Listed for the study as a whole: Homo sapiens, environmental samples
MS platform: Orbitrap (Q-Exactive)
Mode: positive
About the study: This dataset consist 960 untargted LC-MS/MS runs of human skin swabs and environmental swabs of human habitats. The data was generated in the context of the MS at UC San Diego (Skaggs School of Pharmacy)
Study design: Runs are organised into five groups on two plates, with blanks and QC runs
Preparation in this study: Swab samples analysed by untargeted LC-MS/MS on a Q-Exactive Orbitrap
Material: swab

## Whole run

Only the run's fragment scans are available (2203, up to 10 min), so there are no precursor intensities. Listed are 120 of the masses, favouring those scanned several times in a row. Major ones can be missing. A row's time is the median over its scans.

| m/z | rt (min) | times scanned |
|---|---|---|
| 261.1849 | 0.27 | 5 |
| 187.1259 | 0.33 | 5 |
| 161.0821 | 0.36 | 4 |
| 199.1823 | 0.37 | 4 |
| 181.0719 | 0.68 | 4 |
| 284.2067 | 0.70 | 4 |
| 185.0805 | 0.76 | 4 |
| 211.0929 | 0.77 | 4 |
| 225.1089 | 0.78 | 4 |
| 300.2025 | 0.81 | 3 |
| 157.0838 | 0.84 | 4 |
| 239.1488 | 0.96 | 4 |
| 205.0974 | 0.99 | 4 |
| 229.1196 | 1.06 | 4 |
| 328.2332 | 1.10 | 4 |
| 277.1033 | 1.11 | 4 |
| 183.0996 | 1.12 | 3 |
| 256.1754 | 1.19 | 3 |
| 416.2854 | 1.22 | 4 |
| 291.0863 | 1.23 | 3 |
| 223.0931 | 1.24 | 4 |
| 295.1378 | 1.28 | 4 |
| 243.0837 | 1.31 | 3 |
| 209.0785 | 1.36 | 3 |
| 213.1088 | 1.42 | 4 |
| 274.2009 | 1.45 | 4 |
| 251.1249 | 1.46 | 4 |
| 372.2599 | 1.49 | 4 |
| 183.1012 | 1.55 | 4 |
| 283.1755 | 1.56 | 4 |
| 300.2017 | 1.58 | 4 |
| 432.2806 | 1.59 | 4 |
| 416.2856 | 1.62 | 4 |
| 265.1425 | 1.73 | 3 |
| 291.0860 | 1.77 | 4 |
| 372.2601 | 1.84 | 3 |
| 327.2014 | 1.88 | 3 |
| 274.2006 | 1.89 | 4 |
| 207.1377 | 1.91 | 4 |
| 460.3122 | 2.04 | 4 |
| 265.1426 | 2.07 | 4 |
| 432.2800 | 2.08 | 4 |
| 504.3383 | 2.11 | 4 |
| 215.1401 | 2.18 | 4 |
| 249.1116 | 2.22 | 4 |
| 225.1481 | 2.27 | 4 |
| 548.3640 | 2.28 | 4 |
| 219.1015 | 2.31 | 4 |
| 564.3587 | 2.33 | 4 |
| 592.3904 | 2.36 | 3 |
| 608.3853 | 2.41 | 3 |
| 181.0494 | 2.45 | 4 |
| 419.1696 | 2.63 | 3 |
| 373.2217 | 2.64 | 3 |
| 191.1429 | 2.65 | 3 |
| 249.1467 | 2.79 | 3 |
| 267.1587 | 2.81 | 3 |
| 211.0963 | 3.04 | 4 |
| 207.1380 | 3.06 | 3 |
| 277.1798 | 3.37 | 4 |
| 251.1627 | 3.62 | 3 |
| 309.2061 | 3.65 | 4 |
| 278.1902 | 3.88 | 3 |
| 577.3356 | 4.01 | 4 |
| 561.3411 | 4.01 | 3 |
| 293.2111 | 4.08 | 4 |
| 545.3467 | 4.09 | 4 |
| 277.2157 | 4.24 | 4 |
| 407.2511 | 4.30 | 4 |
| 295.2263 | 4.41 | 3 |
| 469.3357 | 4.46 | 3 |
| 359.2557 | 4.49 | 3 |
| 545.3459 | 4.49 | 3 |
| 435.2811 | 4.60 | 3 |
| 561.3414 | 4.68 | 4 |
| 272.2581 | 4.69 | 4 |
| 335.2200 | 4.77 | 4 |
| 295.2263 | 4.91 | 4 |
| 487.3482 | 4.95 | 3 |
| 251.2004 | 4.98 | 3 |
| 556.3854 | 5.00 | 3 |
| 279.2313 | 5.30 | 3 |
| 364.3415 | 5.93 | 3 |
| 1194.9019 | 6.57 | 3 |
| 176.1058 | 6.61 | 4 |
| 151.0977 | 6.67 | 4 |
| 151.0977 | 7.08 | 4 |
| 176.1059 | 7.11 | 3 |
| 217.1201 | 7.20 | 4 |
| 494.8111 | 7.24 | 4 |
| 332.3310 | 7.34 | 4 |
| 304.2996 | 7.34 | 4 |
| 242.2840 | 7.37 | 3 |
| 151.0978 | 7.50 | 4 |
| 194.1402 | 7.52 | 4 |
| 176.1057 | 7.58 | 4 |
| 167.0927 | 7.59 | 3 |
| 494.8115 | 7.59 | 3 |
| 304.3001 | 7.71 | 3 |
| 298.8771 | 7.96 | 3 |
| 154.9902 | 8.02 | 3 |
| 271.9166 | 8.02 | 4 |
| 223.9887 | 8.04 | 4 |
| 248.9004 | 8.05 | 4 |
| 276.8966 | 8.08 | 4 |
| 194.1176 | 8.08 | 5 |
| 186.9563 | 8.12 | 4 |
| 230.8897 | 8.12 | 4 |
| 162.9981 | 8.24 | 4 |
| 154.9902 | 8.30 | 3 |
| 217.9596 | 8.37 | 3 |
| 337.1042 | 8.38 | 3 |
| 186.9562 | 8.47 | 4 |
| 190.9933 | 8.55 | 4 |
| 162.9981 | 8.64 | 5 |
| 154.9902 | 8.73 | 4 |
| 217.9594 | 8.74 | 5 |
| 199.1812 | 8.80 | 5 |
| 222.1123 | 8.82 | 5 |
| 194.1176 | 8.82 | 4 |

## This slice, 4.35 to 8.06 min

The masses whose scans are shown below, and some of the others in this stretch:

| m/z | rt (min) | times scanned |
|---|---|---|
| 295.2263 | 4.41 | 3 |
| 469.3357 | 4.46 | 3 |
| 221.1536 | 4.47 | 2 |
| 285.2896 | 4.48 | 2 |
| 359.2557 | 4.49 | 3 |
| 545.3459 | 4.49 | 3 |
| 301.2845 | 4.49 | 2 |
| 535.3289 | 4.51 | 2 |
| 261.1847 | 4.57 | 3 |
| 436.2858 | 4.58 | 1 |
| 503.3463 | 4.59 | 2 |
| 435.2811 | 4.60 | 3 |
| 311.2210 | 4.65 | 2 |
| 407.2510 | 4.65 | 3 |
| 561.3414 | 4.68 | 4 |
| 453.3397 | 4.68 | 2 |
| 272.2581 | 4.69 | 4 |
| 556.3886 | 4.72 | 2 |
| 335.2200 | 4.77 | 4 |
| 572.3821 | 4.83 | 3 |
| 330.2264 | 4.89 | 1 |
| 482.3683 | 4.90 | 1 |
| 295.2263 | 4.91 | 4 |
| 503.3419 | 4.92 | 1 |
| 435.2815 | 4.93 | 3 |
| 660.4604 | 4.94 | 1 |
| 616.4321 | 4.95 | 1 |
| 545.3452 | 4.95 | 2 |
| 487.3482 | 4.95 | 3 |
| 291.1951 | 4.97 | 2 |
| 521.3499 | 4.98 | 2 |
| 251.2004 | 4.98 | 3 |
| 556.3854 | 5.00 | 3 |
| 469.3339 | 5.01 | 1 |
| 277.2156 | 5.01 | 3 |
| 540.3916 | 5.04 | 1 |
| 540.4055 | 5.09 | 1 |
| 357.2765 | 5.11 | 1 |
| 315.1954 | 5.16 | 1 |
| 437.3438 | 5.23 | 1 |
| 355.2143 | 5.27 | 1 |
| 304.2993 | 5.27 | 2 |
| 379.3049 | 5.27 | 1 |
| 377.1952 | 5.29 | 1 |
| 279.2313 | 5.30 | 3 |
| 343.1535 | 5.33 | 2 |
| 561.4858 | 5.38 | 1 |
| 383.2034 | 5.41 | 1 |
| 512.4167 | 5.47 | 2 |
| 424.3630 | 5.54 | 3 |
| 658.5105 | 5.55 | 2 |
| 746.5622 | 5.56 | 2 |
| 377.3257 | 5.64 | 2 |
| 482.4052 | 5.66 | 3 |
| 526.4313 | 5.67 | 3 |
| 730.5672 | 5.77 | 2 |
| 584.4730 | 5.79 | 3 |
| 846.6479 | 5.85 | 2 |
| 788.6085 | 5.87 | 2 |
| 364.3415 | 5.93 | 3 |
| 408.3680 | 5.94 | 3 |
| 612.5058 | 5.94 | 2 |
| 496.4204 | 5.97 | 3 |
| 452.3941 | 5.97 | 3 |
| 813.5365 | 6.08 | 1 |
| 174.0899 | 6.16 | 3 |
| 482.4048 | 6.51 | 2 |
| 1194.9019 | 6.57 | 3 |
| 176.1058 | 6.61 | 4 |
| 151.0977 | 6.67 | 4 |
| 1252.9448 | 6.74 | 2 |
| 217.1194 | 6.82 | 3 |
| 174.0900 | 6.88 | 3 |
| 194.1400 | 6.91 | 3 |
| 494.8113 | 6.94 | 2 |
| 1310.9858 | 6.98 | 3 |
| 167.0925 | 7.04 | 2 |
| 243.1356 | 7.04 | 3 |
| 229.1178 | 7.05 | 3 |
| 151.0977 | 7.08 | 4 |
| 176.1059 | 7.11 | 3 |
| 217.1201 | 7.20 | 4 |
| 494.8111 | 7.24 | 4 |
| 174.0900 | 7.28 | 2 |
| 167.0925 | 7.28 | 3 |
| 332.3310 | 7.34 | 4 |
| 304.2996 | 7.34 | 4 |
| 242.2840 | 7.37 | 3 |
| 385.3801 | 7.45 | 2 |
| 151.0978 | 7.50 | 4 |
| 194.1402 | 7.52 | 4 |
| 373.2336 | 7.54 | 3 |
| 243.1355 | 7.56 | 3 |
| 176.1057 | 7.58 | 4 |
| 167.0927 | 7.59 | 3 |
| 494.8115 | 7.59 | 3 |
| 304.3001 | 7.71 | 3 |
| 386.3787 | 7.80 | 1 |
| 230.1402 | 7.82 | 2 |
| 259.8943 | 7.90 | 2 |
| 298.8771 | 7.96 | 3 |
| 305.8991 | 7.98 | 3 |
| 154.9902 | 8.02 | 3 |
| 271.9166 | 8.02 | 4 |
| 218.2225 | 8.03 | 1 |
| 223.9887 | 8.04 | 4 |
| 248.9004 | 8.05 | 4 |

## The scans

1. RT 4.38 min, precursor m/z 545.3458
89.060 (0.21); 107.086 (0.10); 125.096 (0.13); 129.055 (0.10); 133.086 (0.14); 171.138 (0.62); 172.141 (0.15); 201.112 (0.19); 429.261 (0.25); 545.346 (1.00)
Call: Best ion formula, uncertain: C30H50NaO7+. Another ion of the same compound would help confirm this. Estimated probability 0.72.
Fragment ions:
  545.346 C30H50NaO7+ (precursor)
  429.261 C24H38NaO5+ (C6H12O2 lost)
  201.112 C10H17O4+
  171.138 C10H19O2+
  129.055 C6H9O3+
  125.096 C8H13O+
  107.086 C8H11+

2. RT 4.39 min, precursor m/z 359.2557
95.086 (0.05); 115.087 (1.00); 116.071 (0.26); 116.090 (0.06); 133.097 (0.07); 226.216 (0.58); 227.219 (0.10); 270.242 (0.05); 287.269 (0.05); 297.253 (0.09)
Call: Low-mass fragments fit 133.097 C5H13N2O2+, 116.071 C5H10NO2+, 115.087 C5H11N2O+, 95.086 C7H11+.

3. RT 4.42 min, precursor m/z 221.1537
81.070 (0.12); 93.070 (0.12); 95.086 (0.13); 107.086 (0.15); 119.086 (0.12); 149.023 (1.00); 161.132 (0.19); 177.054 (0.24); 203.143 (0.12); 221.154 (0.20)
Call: Likely formula C14H20O2 ([M+H]+, ion C14H21O2+).

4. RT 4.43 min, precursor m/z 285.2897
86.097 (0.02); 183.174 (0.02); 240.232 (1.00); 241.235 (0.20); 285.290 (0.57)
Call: [M+H]+ of C17H36N2O; probably N-[3-(Dimethylamino)propyl]dodecanamide, CCCCCCCCCCCC(=O)NCCCN(C)C or a near isomer. Estimated probability 0.90. Class: Fatty Acyls.
Fragment ions:
  285.290 C17H37N2O+ (precursor)
  240.232 C15H30NO+ (C2H7N lost)

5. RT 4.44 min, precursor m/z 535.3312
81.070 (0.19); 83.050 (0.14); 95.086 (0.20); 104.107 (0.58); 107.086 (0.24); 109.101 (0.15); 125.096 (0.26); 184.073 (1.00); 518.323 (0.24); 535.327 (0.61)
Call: Low-mass fragments fit 109.101 C8H13+, 107.086 C8H11+, 104.107 C5H14NO+, 95.086 C7H11+, 83.050 C5H7O+, 81.070 C6H9+.

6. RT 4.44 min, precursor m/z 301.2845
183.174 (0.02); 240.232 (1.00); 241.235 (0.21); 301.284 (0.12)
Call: [M+H]+ of C17H36N2O2; probably lauramidopropyl dimethylamine oxide, CCCCCCCCCCCC(=O)NCCC[N+](C)(C)[O-] or a near isomer. Estimated probability 0.76. Class: Fatty Acyls.
Fragment ions:
  301.284 C17H37N2O2+ (precursor)
  240.232 C15H30NO+ (C2H7NO lost)

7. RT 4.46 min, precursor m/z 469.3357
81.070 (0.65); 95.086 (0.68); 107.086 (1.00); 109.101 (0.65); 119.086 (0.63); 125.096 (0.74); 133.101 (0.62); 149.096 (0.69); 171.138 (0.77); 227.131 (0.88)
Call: Best ion formula, uncertain: C23H49O9+. Another ion of the same compound would help confirm this. Estimated probability 0.58.
Fragment ions:
  171.138 C10H19O2+
  149.096 C10H13O+
  133.101 C10H13+
  125.096 C8H13O+
  119.086 C9H11+
  109.101 C8H13+
  107.086 C8H11+
  95.086 C7H11+
  81.070 C6H9+

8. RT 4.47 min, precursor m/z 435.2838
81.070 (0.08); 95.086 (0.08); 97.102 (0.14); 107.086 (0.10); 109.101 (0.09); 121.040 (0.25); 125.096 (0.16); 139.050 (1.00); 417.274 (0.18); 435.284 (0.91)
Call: Likely formula C24H38N2O5 ([M+H]+, ion C24H39N2O5+). Estimated probability 0.89.
Fragment ions:
  435.284 C24H39N2O5+ (precursor)
  417.274 C24H37N2O4+ (H2O lost)
  139.050 C6H7N2O2+
  125.096 C8H13O+
  121.040 C6H5N2O+
  109.101 C8H13+
  107.086 C8H11+
  97.102 C7H13+
  95.086 C7H11+
  81.070 C6H9+

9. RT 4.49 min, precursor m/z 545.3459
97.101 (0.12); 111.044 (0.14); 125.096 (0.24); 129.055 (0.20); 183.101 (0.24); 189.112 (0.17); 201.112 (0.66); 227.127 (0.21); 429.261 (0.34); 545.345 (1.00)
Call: Best ion formula, uncertain: C30H50NaO7+. Another ion of the same compound would help confirm this. Estimated probability 0.70.
Fragment ions:
  545.345 C30H50NaO7+ (precursor)
  429.261 C24H38NaO5+ (C6H12O2 lost)
  227.127 C12H19O4+
  201.112 C10H17O4+
  189.112 C9H17O4+
  183.101 C10H15O3+
  129.055 C6H9O3+
  125.096 C8H13O+
  111.044 C6H7O2+
  97.101 C7H13+

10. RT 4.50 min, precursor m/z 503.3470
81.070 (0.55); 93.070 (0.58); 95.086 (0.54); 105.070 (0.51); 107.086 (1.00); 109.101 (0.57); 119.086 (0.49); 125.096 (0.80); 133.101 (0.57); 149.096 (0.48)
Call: Low-mass fragments fit 133.101 C10H13+, 119.086 C9H11+, 109.101 C8H13+, 107.086 C8H11+, 105.070 C8H9+, 95.086 C7H11+, 93.070 C7H9+, 81.070 C6H9+.

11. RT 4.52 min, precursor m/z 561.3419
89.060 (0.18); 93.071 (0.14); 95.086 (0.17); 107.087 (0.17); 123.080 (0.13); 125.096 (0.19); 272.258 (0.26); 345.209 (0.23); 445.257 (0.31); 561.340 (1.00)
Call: Likely formula C30H50O8 ([M+Na]+, ion C30H50NaO8+).

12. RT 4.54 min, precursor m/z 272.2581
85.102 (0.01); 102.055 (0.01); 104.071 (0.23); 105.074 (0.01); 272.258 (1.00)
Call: [M+H]+ of C16H33NO2; probably 2-(Dodecyldimethylammonio)acetate, CCCCCCCCCCCC[N+](C)(C)CC(=O)[O-] or a near isomer. Estimated probability 0.79. Class: Carboxylic acids and derivatives.
Fragment ions:
  272.258 C16H34NO2+ (precursor)
  104.071 C4H10NO2+ (C12H24 lost)
  85.102 C6H13+ (C10H21NO2 lost)

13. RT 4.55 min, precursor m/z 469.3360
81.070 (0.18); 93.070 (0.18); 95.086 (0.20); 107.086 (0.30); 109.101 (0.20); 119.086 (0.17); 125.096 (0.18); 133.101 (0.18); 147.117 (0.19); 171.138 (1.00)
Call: Best ion formula, uncertain: C24H45N4O5+. The call may need more than this one scan. Estimated probability 0.53.
Fragment ions:
  171.138 C10H19O2+
  147.117 C11H15+
  133.101 C10H13+
  125.096 C8H13O+
  119.086 C9H11+
  109.101 C8H13+
  107.086 C8H11+
  95.086 C7H11+
  93.070 C7H9+
  81.070 C6H9+

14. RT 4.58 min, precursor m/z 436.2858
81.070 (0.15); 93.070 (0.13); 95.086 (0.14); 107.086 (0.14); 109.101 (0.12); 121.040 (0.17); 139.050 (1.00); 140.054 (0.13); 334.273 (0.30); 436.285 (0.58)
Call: Low-mass fragments fit 139.050 C6H7N2O2+, 109.101 C8H13+, 107.086 C8H11+, 95.086 C7H11+, 93.070 C7H9+, 81.070 C6H9+.

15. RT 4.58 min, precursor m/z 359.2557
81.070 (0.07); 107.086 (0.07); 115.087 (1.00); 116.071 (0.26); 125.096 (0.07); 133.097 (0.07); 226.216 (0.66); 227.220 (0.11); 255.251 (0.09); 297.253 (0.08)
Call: Low-mass fragments fit 133.097 C5H13N2O2+, 116.071 C5H10NO2+, 115.087 C5H11N2O+, 107.086 C8H11+, 81.070 C6H9+.

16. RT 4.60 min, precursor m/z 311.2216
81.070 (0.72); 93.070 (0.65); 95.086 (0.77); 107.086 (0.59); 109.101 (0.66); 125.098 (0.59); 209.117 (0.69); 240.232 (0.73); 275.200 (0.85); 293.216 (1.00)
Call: Ion formula C18H31O4+; adduct and structure open. Estimated probability 0.99.
Fragment ions:
  275.200 C18H27O2+ (2 H2O lost)
  209.117 C12H17O3+ (C6H14O lost)
  109.101 C8H13+
  107.086 C8H11+
  95.086 C7H11+
  93.070 C7H9+
  81.070 C6H9+

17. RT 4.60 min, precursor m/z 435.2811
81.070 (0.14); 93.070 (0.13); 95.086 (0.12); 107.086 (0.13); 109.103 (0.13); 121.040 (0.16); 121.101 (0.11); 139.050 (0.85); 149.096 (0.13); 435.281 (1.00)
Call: Low-mass fragments fit 139.050 C6H7N2O2+, 121.101 C9H13+, 107.086 C8H11+, 95.086 C7H11+, 93.070 C7H9+, 81.070 C6H9+.

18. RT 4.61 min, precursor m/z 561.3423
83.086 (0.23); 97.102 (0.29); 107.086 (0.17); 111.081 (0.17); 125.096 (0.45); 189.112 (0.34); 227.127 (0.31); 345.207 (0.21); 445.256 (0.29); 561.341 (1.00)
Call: Likely formula C30H50O8 ([M+Na]+, ion C30H50NaO8+). A better scan would help confirm this. Estimated probability 0.70.
Fragment ions:
  561.341 C30H50NaO8+ (precursor)
  445.256 C24H38NaO6+ (C6H12O2 lost)
  345.207 C21H29O4+
  227.127 C12H19O4+
  189.112 C9H17O4+
  125.096 C8H13O+
  111.081 C7H11O+
  107.086 C8H11+
  97.102 C7H13+
  83.086 C6H11+

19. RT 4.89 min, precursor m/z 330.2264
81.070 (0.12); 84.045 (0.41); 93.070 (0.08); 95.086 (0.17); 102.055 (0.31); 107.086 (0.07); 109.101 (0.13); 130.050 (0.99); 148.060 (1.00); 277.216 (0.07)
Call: [M+H]+ of C17H31NO5; probably glutamate dodecanoic acid, CCCCCCCCCCCC(=O)NC(CCC(=O)O)C(=O)O or a near isomer. Estimated probability 0.76. Class: Carboxylic acids and derivatives.
Fragment ions:
  148.060 C5H10NO4+ (C12H22O lost)
  130.050 C5H8NO3+
  109.101 C8H13+
  107.086 C8H11+
  102.055 C4H8NO2+
  95.086 C7H11+
  93.070 C7H9+
  84.045 C4H6NO+
  81.070 C6H9+

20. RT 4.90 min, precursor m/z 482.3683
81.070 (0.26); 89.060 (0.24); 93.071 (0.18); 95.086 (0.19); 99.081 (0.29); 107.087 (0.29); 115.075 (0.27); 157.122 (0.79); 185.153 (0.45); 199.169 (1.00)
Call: Likely formula C24H48O8 ([M+NH4]+, ion C24H52NO8+). A better scan would help confirm this. Estimated probability 0.88.
Fragment ions:
  199.169 C12H23O2+
  185.153 C11H21O2+
  157.122 C9H17O2+
  115.075 C6H11O2+
  99.081 C6H11O+
  95.086 C7H11+
  89.060 C4H9O2+
  81.070 C6H9+
Ranked candidates for C24H48O8 [M+NH4]+:
  C=CCOCC(C)OCC(C)OCC(C)OCC(C)OCC(C)OCC(C)OCC(C)O (in silico): 0.13
  1,5,9,13,17,21,25,29-octaoxacyclodotriacontane, C1COCCCOCCCOCCCOCCCOCCCOCCCOCCCOC1: 0.04
  CCC(C)(C)C(=O)OCCCOCCCOCCCOCCCOCCCOCCCO: 0.04
  other: 0.79

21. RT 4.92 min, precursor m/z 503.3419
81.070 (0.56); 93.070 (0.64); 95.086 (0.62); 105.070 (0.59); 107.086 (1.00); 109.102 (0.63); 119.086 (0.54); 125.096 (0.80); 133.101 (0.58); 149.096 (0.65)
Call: Low-mass fragments fit 133.101 C10H13+, 119.086 C9H11+, 109.102 C8H13+, 107.086 C8H11+, 105.070 C8H9+, 95.086 C7H11+, 93.070 C7H9+, 81.070 C6H9+.

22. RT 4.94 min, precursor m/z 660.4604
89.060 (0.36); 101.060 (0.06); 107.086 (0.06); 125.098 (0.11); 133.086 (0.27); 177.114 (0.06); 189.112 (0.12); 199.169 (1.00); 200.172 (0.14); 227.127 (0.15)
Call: Best ion formula, uncertain: C35H67NO8P+. The call may need more than this one scan. Estimated probability 0.54.
Fragment ions:
  227.127 C12H19O4+
  199.169 C12H23O2+
  189.112 C9H17O4+
  107.086 C8H11+
  101.060 C5H9O2+

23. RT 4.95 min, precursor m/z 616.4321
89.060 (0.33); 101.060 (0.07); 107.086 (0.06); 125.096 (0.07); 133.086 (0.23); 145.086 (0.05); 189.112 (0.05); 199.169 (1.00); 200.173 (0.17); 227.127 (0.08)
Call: Low-mass fragments fit 107.086 C8H11+, 101.060 C5H9O2+, 89.060 C4H9O2+.

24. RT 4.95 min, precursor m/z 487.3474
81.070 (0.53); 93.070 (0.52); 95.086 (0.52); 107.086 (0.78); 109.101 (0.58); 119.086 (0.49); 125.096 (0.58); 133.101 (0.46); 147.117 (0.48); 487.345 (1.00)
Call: Low-mass fragments fit 147.117 C11H15+, 133.101 C10H13+, 119.086 C9H11+, 109.101 C8H13+, 107.086 C8H11+, 95.086 C7H11+, 93.070 C7H9+, 81.070 C6H9+.

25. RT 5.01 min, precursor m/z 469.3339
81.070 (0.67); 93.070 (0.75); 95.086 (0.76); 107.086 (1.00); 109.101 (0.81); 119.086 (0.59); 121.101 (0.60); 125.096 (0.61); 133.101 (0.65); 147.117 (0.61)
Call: Low-mass fragments fit 147.117 C11H15+, 133.101 C10H13+, 121.101 C9H13+, 119.086 C9H11+, 109.101 C8H13+, 107.086 C8H11+, 95.086 C7H11+, 93.070 C7H9+, 81.070 C6H9+.

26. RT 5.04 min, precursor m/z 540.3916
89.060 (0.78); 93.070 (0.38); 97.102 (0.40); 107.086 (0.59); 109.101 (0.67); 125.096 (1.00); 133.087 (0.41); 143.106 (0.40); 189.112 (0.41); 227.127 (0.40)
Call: Best ion formula, uncertain: C30H54NO7+. The call may need more than this one scan. Estimated probability 0.51.
Fragment ions:
  227.127 C12H19O4+
  189.112 C9H17O4+
  143.106 C8H15O2+
  125.096 C8H13O+
  109.101 C8H13+
  107.086 C8H11+
  97.102 C7H13+
  93.070 C7H9+

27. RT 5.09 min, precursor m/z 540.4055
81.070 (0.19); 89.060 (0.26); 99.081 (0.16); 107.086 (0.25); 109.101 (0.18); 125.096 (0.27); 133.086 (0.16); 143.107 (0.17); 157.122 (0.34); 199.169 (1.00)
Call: Low-mass fragments fit 109.101 C8H13+, 107.086 C8H11+, 99.081 C6H11O+, 89.060 C4H9O2+, 81.070 C6H9+.

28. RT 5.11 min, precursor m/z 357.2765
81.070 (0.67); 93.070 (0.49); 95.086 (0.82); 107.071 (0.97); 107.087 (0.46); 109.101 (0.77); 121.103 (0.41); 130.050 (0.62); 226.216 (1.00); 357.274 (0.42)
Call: Ion formula C24H37O2+; adduct and structure open.

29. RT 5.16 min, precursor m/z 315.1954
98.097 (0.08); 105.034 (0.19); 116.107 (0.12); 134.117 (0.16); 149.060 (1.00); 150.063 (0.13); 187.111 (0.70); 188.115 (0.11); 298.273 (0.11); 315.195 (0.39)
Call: [M+H]+ of C20H26O3; best candidate, uncertain: CC(C)c1ccc2c(c1)C(=O)CC1C(C)(C(=O)O)CCCC21C. Estimated probability 0.66. Class: Prenol lipids.
Fragment ions:
  315.195 C20H27O3+ (precursor)
  187.111 C13H15O+ (C7H12O2 lost)
  149.060 C9H9O2+ (C11H18O lost)
  105.034 C7H5O+
Ranked candidates for C20H26O3 [M+H]+:
  CC(C)c1ccc2c(c1)C(=O)CC1C(C)(C(=O)O)CCCC21C: 0.66
  CC(C)c1ccc2c(c1)CC(=O)C1C(C)(C(=O)O)CCCC21C: 0.05
  CC(C)c1ccc2c(c1)C(=O)CC1(C)C(C(=O)O)CCCC21C: 0.04
  CC(C)c1ccc2c(c1)C(=O)CC1C(C)(OC=O)CCCC21C: 0.03
  other: 0.22

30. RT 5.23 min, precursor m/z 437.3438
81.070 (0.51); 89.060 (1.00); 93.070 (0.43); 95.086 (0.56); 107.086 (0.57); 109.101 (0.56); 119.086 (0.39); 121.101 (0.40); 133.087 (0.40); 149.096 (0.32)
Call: Low-mass fragments fit 121.101 C9H13+, 119.086 C9H11+, 109.101 C8H13+, 107.086 C8H11+, 95.086 C7H11+, 93.070 C7H9+, 89.060 C4H9O2+, 81.070 C6H9+.

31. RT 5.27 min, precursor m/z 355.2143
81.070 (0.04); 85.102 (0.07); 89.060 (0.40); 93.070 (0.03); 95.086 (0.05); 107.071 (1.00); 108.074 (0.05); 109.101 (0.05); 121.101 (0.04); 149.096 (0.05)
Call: Tentatively 2-(2-dodecoxyethoxy)ethyl hydrogen sulfate, CCCCCCCCCCCCOCCOCCOS(=O)(=O)O or a related isomer (C16H34O6S, [M+H]+). Estimated probability 0.55.
Fragment ions:
  149.096 C10H13O+
  109.101 C8H13+
  107.071 C4H11O3+
  95.086 C7H11+
  89.060 C4H9O2+
  85.102 C6H13+
  81.070 C6H9+

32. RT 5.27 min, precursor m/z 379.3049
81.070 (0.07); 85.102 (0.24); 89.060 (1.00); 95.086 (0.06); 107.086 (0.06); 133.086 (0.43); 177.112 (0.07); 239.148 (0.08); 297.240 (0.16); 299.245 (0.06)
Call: Tentatively 2-[2-[2-[2-(2-decoxyethoxy)ethoxy]ethoxy]ethoxy]ethanol, CCCCCCCCCCOCCOCCOCCOCCOCCO or a related isomer (C20H42O6, [M+H]+). Estimated probability 0.61. Class: Organooxygen compounds.
Fragment ions:
  239.148 C10H23O6+ (C10H20 lost)
  177.112 C8H17O4+
  133.086 C6H13O3+
  107.086 C8H11+
  95.086 C7H11+
  89.060 C4H9O2+
  85.102 C6H13+
  81.070 C6H9+

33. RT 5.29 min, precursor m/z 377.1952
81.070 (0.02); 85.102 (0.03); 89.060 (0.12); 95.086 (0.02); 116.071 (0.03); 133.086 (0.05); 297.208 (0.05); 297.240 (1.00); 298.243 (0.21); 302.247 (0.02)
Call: Comes out with scan 31, and the two masses fit one molecule, C16H34O6S, as [M+H]+ there and [M+Na]+ here. So this ion is probably C16H34NaO6S+.
Fragment ions:
  297.240 C16H34NaO3+ (SO3 lost)
  133.086 C6H13O3+
  89.060 C4H9O2+
Ranked candidates for C16H34O6S [M+Na]+:
  2-(2-dodecoxyethoxy)ethyl hydrogen sulfate, CCCCCCCCCCCCOCCOCCOS(=O)(=O)O: 0.45
  other: 0.55

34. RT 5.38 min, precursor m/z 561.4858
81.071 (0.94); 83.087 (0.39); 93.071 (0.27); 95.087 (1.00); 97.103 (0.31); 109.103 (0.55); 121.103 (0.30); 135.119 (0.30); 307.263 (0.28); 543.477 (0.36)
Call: Best ion formula, uncertain: C36H65O4+. A better scan would help confirm this.

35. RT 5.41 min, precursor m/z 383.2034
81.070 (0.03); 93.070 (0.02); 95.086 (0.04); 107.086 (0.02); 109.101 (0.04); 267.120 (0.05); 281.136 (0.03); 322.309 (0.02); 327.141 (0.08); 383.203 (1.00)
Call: Formula candidates: C24H31O2S+ 0.31. Neutral losses: C4H8 to 327.141. Low-mass fragments fit 109.101 C8H13+, 107.086 C8H11+, 95.086 C7H11+, 93.070 C7H9+, 81.070 C6H9+.

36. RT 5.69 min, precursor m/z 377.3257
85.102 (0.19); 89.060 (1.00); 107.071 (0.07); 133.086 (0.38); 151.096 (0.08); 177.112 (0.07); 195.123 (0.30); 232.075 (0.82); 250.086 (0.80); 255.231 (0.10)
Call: Tentatively 2-[2-[2-(2-tridecoxyethoxy)ethoxy]ethoxy]ethanol, CCCCCCCCCCCCCOCCOCCOCCOCCO or a related isomer (C21H44O5, [M+H]+). Estimated probability 0.53. Class: Organooxygen compounds.
Fragment ions:
  195.123 C8H19O5+ (C13H26 lost)
  151.096 C6H15O4+
  107.071 C4H11O3+
  85.102 C6H13+

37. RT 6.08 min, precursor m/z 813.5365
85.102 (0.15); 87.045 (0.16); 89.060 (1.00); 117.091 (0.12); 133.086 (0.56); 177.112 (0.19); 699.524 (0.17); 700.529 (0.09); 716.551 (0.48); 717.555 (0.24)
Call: Low-mass fragments fit 117.091 C6H13O2+, 89.060 C4H9O2+, 87.045 C4H7O2+, 85.102 C6H13+.

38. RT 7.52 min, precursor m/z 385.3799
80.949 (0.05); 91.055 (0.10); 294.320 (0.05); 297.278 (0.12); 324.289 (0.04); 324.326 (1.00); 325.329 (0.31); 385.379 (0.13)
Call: Likely formula C23H48N2O2 ([M+H]+, ion C23H49N2O2+). Estimated probability 0.71.
Fragment ions:
  385.379 C23H49N2O2+ (precursor)
  324.326 C21H42NO+ (C2H7NO lost)
  297.278 C19H37O2+ (C4H12N2 lost)
  91.055 C7H7+
Ranked candidates for C23H48N2O2 [M+H]+:
  N,N-dimethyl-3-(octadecanoylamino)propan-1-amine oxide, CCCCCCCCCCCCCCCCCC(=O)NCCC[N+](C)(C)[O-]: 0.49
  other: 0.51

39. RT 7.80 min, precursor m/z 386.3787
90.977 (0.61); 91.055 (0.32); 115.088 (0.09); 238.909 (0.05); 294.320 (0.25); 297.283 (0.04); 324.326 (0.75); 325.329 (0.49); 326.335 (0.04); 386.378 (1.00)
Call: Best ion formula, uncertain: C27H48N+. A better scan would help confirm this. Much of the strong signal is not assigned to this ion.

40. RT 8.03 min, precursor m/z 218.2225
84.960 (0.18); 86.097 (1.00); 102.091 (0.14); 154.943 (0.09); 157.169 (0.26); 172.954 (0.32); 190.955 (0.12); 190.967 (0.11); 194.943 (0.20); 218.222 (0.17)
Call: Best ion formula, uncertain: C11H28N3O+. The call may need more than this one scan. Estimated probability 0.81.
Fragment ions:
  218.222 C11H28N3O+ (precursor)
  157.169 C9H21N2+ (C2H7NO lost)
  102.091 C5H12NO+ (C6H16N2 lost)
  86.097 C5H12N+ (C6H16N2O lost)

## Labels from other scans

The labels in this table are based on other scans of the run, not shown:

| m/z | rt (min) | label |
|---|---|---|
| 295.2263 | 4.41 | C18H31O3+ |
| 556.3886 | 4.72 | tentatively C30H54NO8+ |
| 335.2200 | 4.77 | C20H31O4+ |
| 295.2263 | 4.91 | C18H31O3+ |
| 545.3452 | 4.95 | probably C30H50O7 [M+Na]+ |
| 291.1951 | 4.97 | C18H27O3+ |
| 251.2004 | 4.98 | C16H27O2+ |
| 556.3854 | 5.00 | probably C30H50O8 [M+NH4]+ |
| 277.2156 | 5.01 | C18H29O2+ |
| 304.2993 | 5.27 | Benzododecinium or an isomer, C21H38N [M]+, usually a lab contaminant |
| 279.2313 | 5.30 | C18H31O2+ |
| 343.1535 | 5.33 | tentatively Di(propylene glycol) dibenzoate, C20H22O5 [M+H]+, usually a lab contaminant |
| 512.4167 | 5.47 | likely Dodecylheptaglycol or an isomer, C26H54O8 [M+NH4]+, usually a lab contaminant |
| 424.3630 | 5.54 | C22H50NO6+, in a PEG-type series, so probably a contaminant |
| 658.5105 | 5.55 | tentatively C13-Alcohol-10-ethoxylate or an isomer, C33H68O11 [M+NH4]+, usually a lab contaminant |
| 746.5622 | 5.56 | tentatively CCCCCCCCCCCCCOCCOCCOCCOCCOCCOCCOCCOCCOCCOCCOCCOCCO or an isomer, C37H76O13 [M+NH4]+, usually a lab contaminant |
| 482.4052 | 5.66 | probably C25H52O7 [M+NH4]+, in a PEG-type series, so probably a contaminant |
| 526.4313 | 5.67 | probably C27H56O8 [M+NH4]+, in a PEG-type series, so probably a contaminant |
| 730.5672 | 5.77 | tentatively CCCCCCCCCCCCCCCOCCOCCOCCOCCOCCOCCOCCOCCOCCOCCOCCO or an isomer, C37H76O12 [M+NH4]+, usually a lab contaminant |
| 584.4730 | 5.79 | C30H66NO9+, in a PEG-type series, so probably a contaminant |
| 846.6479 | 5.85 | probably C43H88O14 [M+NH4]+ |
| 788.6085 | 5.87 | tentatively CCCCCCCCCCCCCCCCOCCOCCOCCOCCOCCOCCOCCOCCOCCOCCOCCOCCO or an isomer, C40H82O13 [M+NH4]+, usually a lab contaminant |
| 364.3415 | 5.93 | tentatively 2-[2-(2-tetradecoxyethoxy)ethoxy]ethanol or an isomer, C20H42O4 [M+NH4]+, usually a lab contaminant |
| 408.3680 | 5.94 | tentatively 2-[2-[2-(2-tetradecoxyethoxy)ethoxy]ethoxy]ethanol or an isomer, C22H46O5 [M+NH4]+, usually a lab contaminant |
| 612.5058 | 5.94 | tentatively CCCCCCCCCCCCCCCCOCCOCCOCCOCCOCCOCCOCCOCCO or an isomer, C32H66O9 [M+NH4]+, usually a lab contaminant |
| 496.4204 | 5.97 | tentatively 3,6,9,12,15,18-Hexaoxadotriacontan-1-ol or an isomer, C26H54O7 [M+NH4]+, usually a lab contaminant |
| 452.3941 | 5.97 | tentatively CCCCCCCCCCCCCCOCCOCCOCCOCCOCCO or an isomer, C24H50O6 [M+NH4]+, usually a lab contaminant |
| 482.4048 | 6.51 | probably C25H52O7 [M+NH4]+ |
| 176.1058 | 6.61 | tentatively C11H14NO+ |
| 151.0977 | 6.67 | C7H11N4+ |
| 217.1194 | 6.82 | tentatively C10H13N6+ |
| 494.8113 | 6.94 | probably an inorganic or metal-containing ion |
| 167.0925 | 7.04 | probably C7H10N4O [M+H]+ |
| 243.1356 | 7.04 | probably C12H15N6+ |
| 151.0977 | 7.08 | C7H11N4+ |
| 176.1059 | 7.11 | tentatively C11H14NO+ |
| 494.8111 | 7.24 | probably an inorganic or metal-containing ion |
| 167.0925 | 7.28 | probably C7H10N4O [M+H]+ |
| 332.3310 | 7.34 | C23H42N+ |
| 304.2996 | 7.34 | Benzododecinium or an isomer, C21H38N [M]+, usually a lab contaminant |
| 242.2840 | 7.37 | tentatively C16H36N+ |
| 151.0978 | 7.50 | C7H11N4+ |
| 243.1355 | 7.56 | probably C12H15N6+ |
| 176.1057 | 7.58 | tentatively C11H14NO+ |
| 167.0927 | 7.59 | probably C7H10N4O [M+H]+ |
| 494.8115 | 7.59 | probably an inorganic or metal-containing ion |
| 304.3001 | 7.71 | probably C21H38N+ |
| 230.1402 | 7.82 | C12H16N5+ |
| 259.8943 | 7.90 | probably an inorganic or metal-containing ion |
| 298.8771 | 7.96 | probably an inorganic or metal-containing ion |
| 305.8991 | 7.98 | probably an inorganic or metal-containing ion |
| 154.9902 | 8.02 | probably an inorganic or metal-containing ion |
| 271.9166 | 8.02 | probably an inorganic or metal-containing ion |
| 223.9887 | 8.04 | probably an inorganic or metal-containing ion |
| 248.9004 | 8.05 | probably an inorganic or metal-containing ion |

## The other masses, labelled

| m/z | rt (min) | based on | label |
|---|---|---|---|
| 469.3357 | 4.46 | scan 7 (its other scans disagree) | tentatively C23H49O9+ |
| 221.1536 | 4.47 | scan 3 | probably C14H20O2 [M+H]+ |
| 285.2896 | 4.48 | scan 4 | likely N-[3-(Dimethylamino)propyl]dodecanamide or an isomer, C17H36N2O [M+H]+, usually a lab contaminant |
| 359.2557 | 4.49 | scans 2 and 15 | not assigned |
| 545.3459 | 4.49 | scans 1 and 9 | tentatively C30H50NaO7+ |
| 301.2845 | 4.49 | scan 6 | likely lauramidopropyl dimethylamine oxide or an isomer, C17H36N2O2 [M+H]+, usually a lab contaminant |
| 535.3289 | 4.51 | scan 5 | not assigned |
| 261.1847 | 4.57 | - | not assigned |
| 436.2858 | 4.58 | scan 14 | not assigned |
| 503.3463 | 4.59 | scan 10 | not assigned |
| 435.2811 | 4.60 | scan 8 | probably C24H38N2O5 [M+H]+ |
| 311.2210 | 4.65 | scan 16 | C18H31O4+ |
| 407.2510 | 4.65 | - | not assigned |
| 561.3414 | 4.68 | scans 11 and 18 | probably C30H50O8 [M+Na]+ |
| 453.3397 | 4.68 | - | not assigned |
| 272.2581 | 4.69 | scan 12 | likely 2-(Dodecyldimethylammonio)acetate or an isomer, C16H33NO2 [M+H]+, usually a lab contaminant |
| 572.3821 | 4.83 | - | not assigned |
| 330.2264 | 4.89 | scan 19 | likely glutamate dodecanoic acid or an isomer, C17H31NO5 [M+H]+ |
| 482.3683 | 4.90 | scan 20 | probably C24H48O8 [M+NH4]+ |
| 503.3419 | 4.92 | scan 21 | not assigned |
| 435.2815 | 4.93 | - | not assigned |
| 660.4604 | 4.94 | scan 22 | tentatively C35H67NO8P+ |
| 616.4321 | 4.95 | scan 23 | not assigned |
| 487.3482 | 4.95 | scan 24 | not assigned |
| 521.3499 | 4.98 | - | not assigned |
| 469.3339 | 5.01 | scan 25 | not assigned |
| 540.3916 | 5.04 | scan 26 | tentatively C30H54NO7+ |
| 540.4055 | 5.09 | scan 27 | not assigned |
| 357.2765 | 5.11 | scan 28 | probably C24H37O2+ |
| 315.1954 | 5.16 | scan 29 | tentatively CC(C)c1ccc2c(c1)C(=O)CC1C(C)(C(=O)O)CCCC21C, C20H26O3 [M+H]+ |
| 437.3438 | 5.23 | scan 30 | not assigned |
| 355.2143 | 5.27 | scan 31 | tentatively 2-(2-dodecoxyethoxy)ethyl hydrogen sulfate or an isomer, C16H34O6S [M+H]+, usually a lab contaminant |
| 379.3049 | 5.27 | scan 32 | tentatively 2-[2-[2-[2-(2-decoxyethoxy)ethoxy]ethoxy]ethoxy]ethanol or an isomer, C20H42O6 [M+H]+, usually a lab contaminant |
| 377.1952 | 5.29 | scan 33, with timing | probably [M+Na]+ of the molecule that gives 355.2143 (tentatively 2-(2-dodecoxyethoxy)ethyl hydrogen sulfate or an isomer), usually a lab contaminant |
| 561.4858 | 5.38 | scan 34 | tentatively C36H65O4+ |
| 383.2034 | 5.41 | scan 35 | not assigned |
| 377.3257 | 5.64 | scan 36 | tentatively 2-[2-[2-(2-tridecoxyethoxy)ethoxy]ethoxy]ethanol or an isomer, C21H44O5 [M+H]+, usually a lab contaminant |
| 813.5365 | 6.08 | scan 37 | not assigned |
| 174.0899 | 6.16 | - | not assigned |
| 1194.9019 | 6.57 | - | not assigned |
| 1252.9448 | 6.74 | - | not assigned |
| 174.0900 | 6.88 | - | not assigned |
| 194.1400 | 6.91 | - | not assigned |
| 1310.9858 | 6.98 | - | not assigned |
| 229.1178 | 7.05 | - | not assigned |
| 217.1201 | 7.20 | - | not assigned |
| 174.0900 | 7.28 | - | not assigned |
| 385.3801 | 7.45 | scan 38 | probably C23H48N2O2 [M+H]+ |
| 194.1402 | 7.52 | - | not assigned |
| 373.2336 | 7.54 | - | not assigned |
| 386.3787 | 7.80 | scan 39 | tentatively C27H48N+ (the spectrum may be mixed) |
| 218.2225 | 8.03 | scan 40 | tentatively C11H28N3O+ |

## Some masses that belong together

- At 5.27 min, 2 masses probably come from one molecule, tentatively 2-(2-dodecoxyethoxy)ethyl hydrogen sulfate or an isomer (C16H34O6S), usually a lab contaminant: 355.2143 [M+H]+ and 377.1952 [M+Na]+.